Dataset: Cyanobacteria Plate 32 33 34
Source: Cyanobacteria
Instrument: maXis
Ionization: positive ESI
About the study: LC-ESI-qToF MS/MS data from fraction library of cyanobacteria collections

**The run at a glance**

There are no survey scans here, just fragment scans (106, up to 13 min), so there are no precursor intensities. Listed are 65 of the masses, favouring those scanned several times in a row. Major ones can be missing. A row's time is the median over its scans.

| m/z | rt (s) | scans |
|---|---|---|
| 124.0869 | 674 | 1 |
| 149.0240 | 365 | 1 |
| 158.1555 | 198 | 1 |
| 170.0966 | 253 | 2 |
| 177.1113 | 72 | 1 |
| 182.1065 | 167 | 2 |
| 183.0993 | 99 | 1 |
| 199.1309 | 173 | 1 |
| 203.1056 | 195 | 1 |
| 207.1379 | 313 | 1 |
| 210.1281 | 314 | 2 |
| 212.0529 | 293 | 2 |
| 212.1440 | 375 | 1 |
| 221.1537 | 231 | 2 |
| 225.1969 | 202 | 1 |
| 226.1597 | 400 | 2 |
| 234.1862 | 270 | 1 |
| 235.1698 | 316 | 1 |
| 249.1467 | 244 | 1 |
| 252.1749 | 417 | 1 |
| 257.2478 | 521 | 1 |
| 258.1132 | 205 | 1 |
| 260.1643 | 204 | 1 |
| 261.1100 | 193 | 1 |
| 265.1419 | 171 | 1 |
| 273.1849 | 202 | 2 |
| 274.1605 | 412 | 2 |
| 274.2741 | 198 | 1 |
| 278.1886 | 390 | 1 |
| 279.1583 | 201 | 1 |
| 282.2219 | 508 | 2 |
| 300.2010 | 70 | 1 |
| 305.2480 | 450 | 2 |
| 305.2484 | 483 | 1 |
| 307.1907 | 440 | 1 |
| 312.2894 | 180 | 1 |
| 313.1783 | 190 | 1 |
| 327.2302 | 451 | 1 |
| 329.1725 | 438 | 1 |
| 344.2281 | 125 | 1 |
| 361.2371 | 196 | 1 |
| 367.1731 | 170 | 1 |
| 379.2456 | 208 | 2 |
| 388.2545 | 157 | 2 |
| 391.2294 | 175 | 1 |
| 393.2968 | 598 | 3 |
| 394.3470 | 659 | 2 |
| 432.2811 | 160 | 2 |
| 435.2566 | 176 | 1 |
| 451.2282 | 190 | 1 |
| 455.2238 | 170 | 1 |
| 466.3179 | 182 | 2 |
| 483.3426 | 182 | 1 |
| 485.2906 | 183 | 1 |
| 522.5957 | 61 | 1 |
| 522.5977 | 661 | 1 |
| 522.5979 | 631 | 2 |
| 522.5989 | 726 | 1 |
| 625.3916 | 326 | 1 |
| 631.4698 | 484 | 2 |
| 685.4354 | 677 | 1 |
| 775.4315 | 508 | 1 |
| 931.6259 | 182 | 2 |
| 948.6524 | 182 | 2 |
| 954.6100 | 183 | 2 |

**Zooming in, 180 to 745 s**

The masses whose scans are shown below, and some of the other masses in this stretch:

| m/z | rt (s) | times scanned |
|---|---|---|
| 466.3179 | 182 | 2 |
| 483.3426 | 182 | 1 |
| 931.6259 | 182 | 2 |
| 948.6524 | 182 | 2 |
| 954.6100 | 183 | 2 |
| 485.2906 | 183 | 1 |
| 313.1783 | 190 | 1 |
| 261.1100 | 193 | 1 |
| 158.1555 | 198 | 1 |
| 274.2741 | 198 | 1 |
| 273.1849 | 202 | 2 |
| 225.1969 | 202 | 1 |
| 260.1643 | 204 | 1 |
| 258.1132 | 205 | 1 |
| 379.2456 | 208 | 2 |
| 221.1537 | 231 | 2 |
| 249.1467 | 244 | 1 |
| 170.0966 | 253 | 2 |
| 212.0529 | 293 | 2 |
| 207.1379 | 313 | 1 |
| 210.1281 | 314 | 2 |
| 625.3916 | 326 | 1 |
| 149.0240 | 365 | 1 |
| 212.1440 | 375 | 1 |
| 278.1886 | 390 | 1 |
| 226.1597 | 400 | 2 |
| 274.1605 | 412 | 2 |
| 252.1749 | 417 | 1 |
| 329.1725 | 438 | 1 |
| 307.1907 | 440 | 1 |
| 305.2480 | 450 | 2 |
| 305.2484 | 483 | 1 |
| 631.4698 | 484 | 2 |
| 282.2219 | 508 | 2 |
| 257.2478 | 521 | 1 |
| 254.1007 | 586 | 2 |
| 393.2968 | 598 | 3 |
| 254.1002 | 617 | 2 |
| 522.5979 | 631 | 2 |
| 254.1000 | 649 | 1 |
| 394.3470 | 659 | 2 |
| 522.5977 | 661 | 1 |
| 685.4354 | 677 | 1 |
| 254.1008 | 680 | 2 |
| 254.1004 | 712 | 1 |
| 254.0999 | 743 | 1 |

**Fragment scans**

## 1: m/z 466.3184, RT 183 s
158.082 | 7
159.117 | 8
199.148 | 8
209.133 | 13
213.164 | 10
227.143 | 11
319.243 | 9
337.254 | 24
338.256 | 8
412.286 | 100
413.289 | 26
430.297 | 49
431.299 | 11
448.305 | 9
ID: Neutral formula C26H43NO6 ([M+H]+); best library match glycocholic acid, SMILES CC(CCC(=O)NCC(=O)O)C1CCC2C3C(O)CC4CC(O)CCC4(C)C3CC(O)C12C.
Peak formulas, by exact mass:
448.305 = C26H42NO5+ loss of H2O
430.297 = C26H40NO4+ loss of 2 H2O
412.286 = C26H38NO3+ loss of 3 H2O
337.254 = C24H33O+
319.243 = C24H31+
227.143 = C16H19O+
213.164 = C16H21+
209.133 = C16H17+
199.148 = C15H19+
159.117 = C12H15+
158.082 = C7H12NO3+ (piece *C(C)CCC(=O)NCC(=O)O)

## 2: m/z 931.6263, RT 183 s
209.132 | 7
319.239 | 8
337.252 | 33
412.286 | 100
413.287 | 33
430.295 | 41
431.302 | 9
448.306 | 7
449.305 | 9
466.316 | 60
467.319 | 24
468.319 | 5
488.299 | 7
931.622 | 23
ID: Elutes with scan 1, and together they fit one molecule, C26H43NO6, as [M+H]+ there and [2M+H]+ here. So this ion is probably C52H87N2O12+.
Peak formulas, by exact mass:
931.622 = precursor
488.299 = C28H42NO6+
466.316 = C26H44NO6+
449.305 = C30H41O3+
448.306 = C26H42NO5+
431.302 = C23H43O7+
430.295 = C26H40NO4+
412.286 = C26H38NO3+
337.252 = C24H33O+
319.239 = C19H31N2O2+
209.132 = C16H17+

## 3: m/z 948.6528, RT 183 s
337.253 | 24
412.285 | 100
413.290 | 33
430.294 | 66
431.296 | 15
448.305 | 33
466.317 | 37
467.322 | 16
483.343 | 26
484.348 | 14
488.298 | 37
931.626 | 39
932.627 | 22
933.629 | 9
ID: Comes out with scan 1, and together they fit one molecule, C26H43NO6, as [M+H]+ there and [2M+NH4]+ here. So this ion is probably C52H90N3O12+.
Peak formulas, by exact mass:
932.627 = C52H88N2O12+•
931.626 = C52H87N2O12+ loss of NH3
484.348 = C23H50NO9+
483.343 = C26H47N2O6+
466.317 = C26H44NO6+
448.305 = C26H42NO5+
430.294 = C26H40NO4+
412.285 = C26H38NO3+
337.253 = C24H33O+

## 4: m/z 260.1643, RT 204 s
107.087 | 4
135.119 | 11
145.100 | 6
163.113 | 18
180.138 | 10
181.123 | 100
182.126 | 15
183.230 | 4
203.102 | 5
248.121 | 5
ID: Best ion formula, uncertain: C14H23NNaO2+. This ion alone may not settle the call. (p = 0.72).
Peak formulas, by exact mass:
181.123 = C11H17O2+ loss of C3H6NNa
180.138 = C11H18NO+ loss of C3H5NaO
145.100 = C11H13+

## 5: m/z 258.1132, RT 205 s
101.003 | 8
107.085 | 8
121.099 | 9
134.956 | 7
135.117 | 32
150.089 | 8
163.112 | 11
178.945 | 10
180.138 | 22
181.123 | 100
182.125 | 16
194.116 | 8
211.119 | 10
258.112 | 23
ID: Fragments with one fitting formula: 107.085 C8H11+. No formula scored well. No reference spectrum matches.

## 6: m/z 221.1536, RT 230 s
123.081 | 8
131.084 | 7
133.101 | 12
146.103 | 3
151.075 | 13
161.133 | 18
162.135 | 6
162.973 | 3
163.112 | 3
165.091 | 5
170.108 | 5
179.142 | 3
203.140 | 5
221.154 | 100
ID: Ion formula C14H21O2+; adduct and structure open. (p = 1.00).
Peak formulas, by exact mass:
221.154 = precursor
179.142 = C12H19O+ loss of C2H2O
170.108 = C13H14+•
165.091 = C10H13O2+ loss of C4H8
163.112 = C11H15O+ loss of C3H6O
161.133 = C12H17+ loss of C2H4O2
151.075 = C9H11O2+ loss of C5H10
133.101 = C10H13+ loss of C4H8O2
131.084 = C10H11+ loss of C4H10O2
123.081 = C8H11O+ loss of C6H10O

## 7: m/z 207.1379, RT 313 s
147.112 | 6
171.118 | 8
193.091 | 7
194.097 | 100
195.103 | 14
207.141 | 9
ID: No formula scored well. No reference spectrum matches.

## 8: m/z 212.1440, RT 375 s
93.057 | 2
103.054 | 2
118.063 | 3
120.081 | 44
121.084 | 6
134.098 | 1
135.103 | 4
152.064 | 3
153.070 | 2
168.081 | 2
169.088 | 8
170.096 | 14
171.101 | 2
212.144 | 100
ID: Tentatively N-phenyl-4-propan-2-ylaniline, CC(C)c1ccc(Nc2ccccc2)cc1 (C15H17N, [M+H]+). (p = 0.66).
Peak formulas, by exact mass:
212.144 = precursor
170.096 = C12H12N+ loss of C3H6
169.088 = C12H11N+•
153.070 = C12H9+ loss of C3H9N
120.081 = C8H10N+ loss of C7H8
103.054 = C8H7+ loss of C7H11N
Chance of each structure for C15H17N [M+H]+:
N-phenyl-4-propan-2-ylaniline, CC(C)c1ccc(Nc2ccccc2)cc1 0.66
something else 0.34

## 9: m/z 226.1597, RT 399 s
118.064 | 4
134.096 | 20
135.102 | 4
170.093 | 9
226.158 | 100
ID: Ion formula C16H20N+; adduct and structure open. (p = 0.95). Likely class: Benzene and substituted derivatives.
Peak formulas, by exact mass:
226.158 = precursor
134.096 = C9H12N+ loss of C7H8
118.064 = C8H8N+ loss of C8H12

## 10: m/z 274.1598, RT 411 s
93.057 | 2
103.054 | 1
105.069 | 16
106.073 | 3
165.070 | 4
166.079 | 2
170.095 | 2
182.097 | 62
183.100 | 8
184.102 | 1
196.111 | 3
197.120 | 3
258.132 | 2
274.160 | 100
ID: Likely formula C20H19N ([M+H]+, ion C20H20N+). (p = 0.98). Likely class: Benzene and substituted derivatives.
Peak formulas, by exact mass:
274.160 = precursor
196.111 = C14H14N+ loss of C6H6
182.097 = C13H12N+ loss of C7H8
165.070 = C13H9+ loss of C7H11N
105.069 = C8H9+ loss of C12H11N

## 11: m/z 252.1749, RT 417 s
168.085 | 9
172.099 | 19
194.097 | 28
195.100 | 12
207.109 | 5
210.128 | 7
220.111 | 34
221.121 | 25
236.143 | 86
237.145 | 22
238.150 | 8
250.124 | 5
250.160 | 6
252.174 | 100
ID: Best ion formula, uncertain: C18H22N+.

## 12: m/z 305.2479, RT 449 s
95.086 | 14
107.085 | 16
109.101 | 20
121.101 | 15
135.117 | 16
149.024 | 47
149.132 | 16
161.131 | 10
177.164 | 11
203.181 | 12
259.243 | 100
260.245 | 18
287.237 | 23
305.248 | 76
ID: Likely formula C20H32O2 ([M+H]+, ion C20H33O2+). (p = 0.96).
Peak formulas, by exact mass:
305.248 = precursor
287.237 = C20H31O+ loss of H2O
259.243 = C19H31+ loss of CH2O2
177.164 = C13H21+ loss of C7H12O2
149.132 = C11H17+ loss of C9H16O2
135.117 = C10H15+ loss of C10H18O2
121.101 = C9H13+ loss of C11H20O2
109.101 = C8H13+ loss of C12H20O2
107.085 = C8H11+ loss of C12H22O2
95.086 = C7H11+
Chance of each structure for C20H32O2 [M+H]+:
8(14)-Abietenic acid, CC(C)C1C=C2CCC3C(C)(C(=O)O)CCCC3(C)C2CC1 0.10
Dihydroisopimaric acid, CCC1(C)CCC2C(=CCC3C(C)(C(=O)O)CCCC23C)C1 0.07
something else 0.83

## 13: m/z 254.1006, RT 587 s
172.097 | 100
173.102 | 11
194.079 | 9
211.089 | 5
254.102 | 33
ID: Likely formula C10H17NO5 ([M+Na]+, ion C10H17NNaO5+). (p = 0.91).
Peak formulas, by exact mass:
254.102 = precursor
194.079 = C8H13NNaO3+ loss of C2H4O2
172.097 = C8H14NO3+ loss of C2H3NaO2
Chance of each structure for C10H17NO5 [M+Na]+:
2-[acetyl(2-acetyloxyethyl)amino]ethyl acetate, CC(=O)OCCN(CCOC(C)=O)C(C)=O 0.42
(2-acetamido-3-acetyloxybutyl) acetate, CC(=O)NC(COC(C)=O)C(C)OC(C)=O 0.04
CC(=O)OCC(COC(C)=O)N(C)C(C)=O (in silico) 0.03
something else 0.51

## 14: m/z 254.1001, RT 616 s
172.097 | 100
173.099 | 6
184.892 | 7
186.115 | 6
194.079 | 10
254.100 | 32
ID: Likely formula C10H17NO5 ([M+Na]+, ion C10H17NNaO5+). (p = 0.91). Likely class: Carboxylic acids and derivatives.
Peak formulas, by exact mass:
254.100 = precursor
194.079 = C8H13NNaO3+ loss of C2H4O2
172.097 = C8H14NO3+ loss of C2H3NaO2
Chance of each structure for C10H17NO5 [M+Na]+:
2-[acetyl(2-acetyloxyethyl)amino]ethyl acetate, CC(=O)OCCN(CCOC(C)=O)C(C)=O 0.42
(2-acetamido-3-acetyloxybutyl) acetate, CC(=O)NC(COC(C)=O)C(C)OC(C)=O 0.04
CC(=O)OCC(COC(C)=O)N(C)C(C)=O (in silico) 0.03
something else 0.51

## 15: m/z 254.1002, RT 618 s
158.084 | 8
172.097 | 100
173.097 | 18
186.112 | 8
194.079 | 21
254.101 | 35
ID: Likely formula C10H17NO5 ([M+Na]+, ion C10H17NNaO5+). (p = 0.91). Likely class: Carboxylic acids and derivatives.
Peak formulas, by exact mass:
254.101 = precursor
194.079 = C8H13NNaO3+ loss of C2H4O2
186.112 = C9H16NO3+ loss of CHNaO2
172.097 = C8H14NO3+ loss of C2H3NaO2
Chance of each structure for C10H17NO5 [M+Na]+:
2-[acetyl(2-acetyloxyethyl)amino]ethyl acetate, CC(=O)OCCN(CCOC(C)=O)C(C)=O 0.42
(2-acetamido-3-acetyloxybutyl) acetate, CC(=O)NC(COC(C)=O)C(C)OC(C)=O 0.04
CC(=O)OCC(COC(C)=O)N(C)C(C)=O (in silico) 0.03
something else 0.51

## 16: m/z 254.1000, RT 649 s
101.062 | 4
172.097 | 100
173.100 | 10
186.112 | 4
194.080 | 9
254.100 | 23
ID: Likely formula C10H17NO5 ([M+Na]+, ion C10H17NNaO5+). (p = 0.91).
Peak formulas, by exact mass:
254.100 = precursor
194.080 = C8H13NNaO3+ loss of C2H4O2
186.112 = C9H16NO3+ loss of CHNaO2
172.097 = C8H14NO3+ loss of C2H3NaO2
Chance of each structure for C10H17NO5 [M+Na]+:
2-[acetyl(2-acetyloxyethyl)amino]ethyl acetate, CC(=O)OCCN(CCOC(C)=O)C(C)=O 0.42
(2-acetamido-3-acetyloxybutyl) acetate, CC(=O)NC(COC(C)=O)C(C)OC(C)=O 0.04
CC(=O)OCC(COC(C)=O)N(C)C(C)=O (in silico) 0.03
something else 0.51

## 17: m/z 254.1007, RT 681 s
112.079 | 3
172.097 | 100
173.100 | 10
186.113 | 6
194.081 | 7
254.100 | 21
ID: Likely formula C10H17NO5 ([M+Na]+, ion C10H17NNaO5+). (p = 0.91).
Peak formulas, by exact mass:
254.100 = precursor
194.081 = C10H12NO3+
186.113 = C9H16NO3+ loss of CHNaO2
172.097 = C8H14NO3+ loss of C2H3NaO2
Chance of each structure for C10H17NO5 [M+Na]+:
2-[acetyl(2-acetyloxyethyl)amino]ethyl acetate, CC(=O)OCCN(CCOC(C)=O)C(C)=O 0.42
(2-acetamido-3-acetyloxybutyl) acetate, CC(=O)NC(COC(C)=O)C(C)OC(C)=O 0.04
CC(=O)OCC(COC(C)=O)N(C)C(C)=O (in silico) 0.03
something else 0.51

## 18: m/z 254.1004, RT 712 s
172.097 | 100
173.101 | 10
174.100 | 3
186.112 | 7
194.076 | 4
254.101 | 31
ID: Likely formula C10H17NO5 ([M+Na]+, ion C10H17NNaO5+). (p = 0.91). Likely class: Carboxylic acids and derivatives.
Peak formulas, by exact mass:
254.101 = precursor
186.112 = C9H16NO3+ loss of CHNaO2
172.097 = C8H14NO3+ loss of C2H3NaO2
Chance of each structure for C10H17NO5 [M+Na]+:
2-[acetyl(2-acetyloxyethyl)amino]ethyl acetate, CC(=O)OCCN(CCOC(C)=O)C(C)=O 0.42
(2-acetamido-3-acetyloxybutyl) acetate, CC(=O)NC(COC(C)=O)C(C)OC(C)=O 0.04
CC(=O)OCC(COC(C)=O)N(C)C(C)=O (in silico) 0.03
something else 0.51

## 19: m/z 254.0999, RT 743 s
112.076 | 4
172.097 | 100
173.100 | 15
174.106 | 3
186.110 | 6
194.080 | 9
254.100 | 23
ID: Likely formula C10H17NO5 ([M+Na]+, ion C10H17NNaO5+). (p = 0.91).
Peak formulas, by exact mass:
254.100 = precursor
172.097 = C8H14NO3+ loss of C2H3NaO2
112.076 = C6H10NO+ loss of C4H7NaO4
Chance of each structure for C10H17NO5 [M+Na]+:
2-[acetyl(2-acetyloxyethyl)amino]ethyl acetate, CC(=O)OCCN(CCOC(C)=O)C(C)=O 0.42
(2-acetamido-3-acetyloxybutyl) acetate, CC(=O)NC(COC(C)=O)C(C)OC(C)=O 0.04
CC(=O)OCC(COC(C)=O)N(C)C(C)=O (in silico) 0.03
something else 0.51

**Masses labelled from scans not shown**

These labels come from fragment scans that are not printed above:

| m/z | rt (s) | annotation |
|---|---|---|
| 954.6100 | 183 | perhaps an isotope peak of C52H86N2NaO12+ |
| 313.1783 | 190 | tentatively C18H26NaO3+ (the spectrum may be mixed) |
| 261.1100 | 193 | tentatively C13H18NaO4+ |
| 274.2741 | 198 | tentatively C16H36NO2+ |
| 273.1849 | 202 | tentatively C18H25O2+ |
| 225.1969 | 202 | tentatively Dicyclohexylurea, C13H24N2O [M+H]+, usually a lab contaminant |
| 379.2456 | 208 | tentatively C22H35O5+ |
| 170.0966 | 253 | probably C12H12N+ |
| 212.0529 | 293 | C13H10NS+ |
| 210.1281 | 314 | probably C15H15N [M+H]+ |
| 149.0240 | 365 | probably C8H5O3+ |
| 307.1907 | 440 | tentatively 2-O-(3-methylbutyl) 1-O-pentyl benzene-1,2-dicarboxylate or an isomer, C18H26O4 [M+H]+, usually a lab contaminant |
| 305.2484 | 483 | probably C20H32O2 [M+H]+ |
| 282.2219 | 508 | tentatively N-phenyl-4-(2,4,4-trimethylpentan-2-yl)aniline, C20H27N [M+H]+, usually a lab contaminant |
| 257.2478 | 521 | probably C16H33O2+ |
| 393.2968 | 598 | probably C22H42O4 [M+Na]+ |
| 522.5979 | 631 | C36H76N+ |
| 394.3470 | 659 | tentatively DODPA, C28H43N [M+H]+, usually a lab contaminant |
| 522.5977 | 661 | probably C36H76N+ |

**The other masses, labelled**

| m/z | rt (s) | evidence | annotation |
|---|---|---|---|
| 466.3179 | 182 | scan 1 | putatively glycocholic acid, C26H43NO6 [M+H]+ |
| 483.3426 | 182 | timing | probably [M+NH4]+ of the molecule that gives 466.3179 (putatively glycocholic acid) |
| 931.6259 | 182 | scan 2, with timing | probably [2M+H]+ of the molecule that gives 466.3179 (putatively glycocholic acid) |
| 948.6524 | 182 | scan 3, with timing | probably [2M+NH4]+ of the molecule that gives 466.3179 (putatively glycocholic acid) |
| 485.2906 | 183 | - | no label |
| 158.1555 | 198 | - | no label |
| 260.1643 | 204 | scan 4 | tentatively C14H23NNaO2+ |
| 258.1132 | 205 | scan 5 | no label |
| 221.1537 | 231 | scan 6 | C14H21O2+ |
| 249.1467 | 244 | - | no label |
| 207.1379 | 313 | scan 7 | no label |
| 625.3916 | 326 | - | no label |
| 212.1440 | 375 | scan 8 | tentatively N-phenyl-4-propan-2-ylaniline, C15H17N [M+H]+, usually a lab contaminant |
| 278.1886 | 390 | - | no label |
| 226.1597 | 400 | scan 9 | C16H20N+ |
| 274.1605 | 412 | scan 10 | probably C20H19N [M+H]+ |
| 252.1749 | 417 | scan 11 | tentatively C18H22N+ |
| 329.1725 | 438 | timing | probably [M+Na]+ of the molecule that gives 307.1907 (C18H26O4), usually a lab contaminant |
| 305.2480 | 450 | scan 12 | probably C20H32O2 [M+H]+ |
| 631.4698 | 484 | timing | probably [2M+Na]+ of the molecule that gives 305.2484 (C20H32O2) |
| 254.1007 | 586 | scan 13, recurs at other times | probably C10H17NO5 [M+Na]+ (perhaps background, or a peak's tail) |
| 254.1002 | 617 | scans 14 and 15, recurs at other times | probably C10H17NO5 [M+Na]+ (perhaps background, or a peak's tail) |
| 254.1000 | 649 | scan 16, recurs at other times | probably C10H17NO5 [M+Na]+ (perhaps background, or a peak's tail) |
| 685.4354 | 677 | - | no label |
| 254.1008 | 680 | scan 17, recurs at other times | probably C10H17NO5 [M+Na]+ (perhaps background, or a peak's tail) |
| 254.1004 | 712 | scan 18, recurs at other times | probably C10H17NO5 [M+Na]+ (perhaps background, or a peak's tail) |
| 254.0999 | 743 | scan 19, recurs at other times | probably C10H17NO5 [M+Na]+ (perhaps background, or a peak's tail) |

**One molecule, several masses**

- At 182 s, 4 masses probably come from one molecule, putatively glycocholic acid (C26H43NO6): 466.3179 [M+H]+, 483.3426 [M+NH4]+, 931.6259 [2M+H]+ and 948.6524 [2M+NH4]+.
- At 440 s, 2 masses probably come from one molecule, tentatively 2-O-(3-methylbutyl) 1-O-pentyl benzene-1,2-dicarboxylate or an isomer (C18H26O4), usually a lab contaminant: 307.1907 [M+H]+ and 329.1725 [M+Na]+.
- At 483 s, 2 masses probably come from one molecule, C20H32O2: 305.2484 [M+H]+ and 631.4698 [2M+Na]+.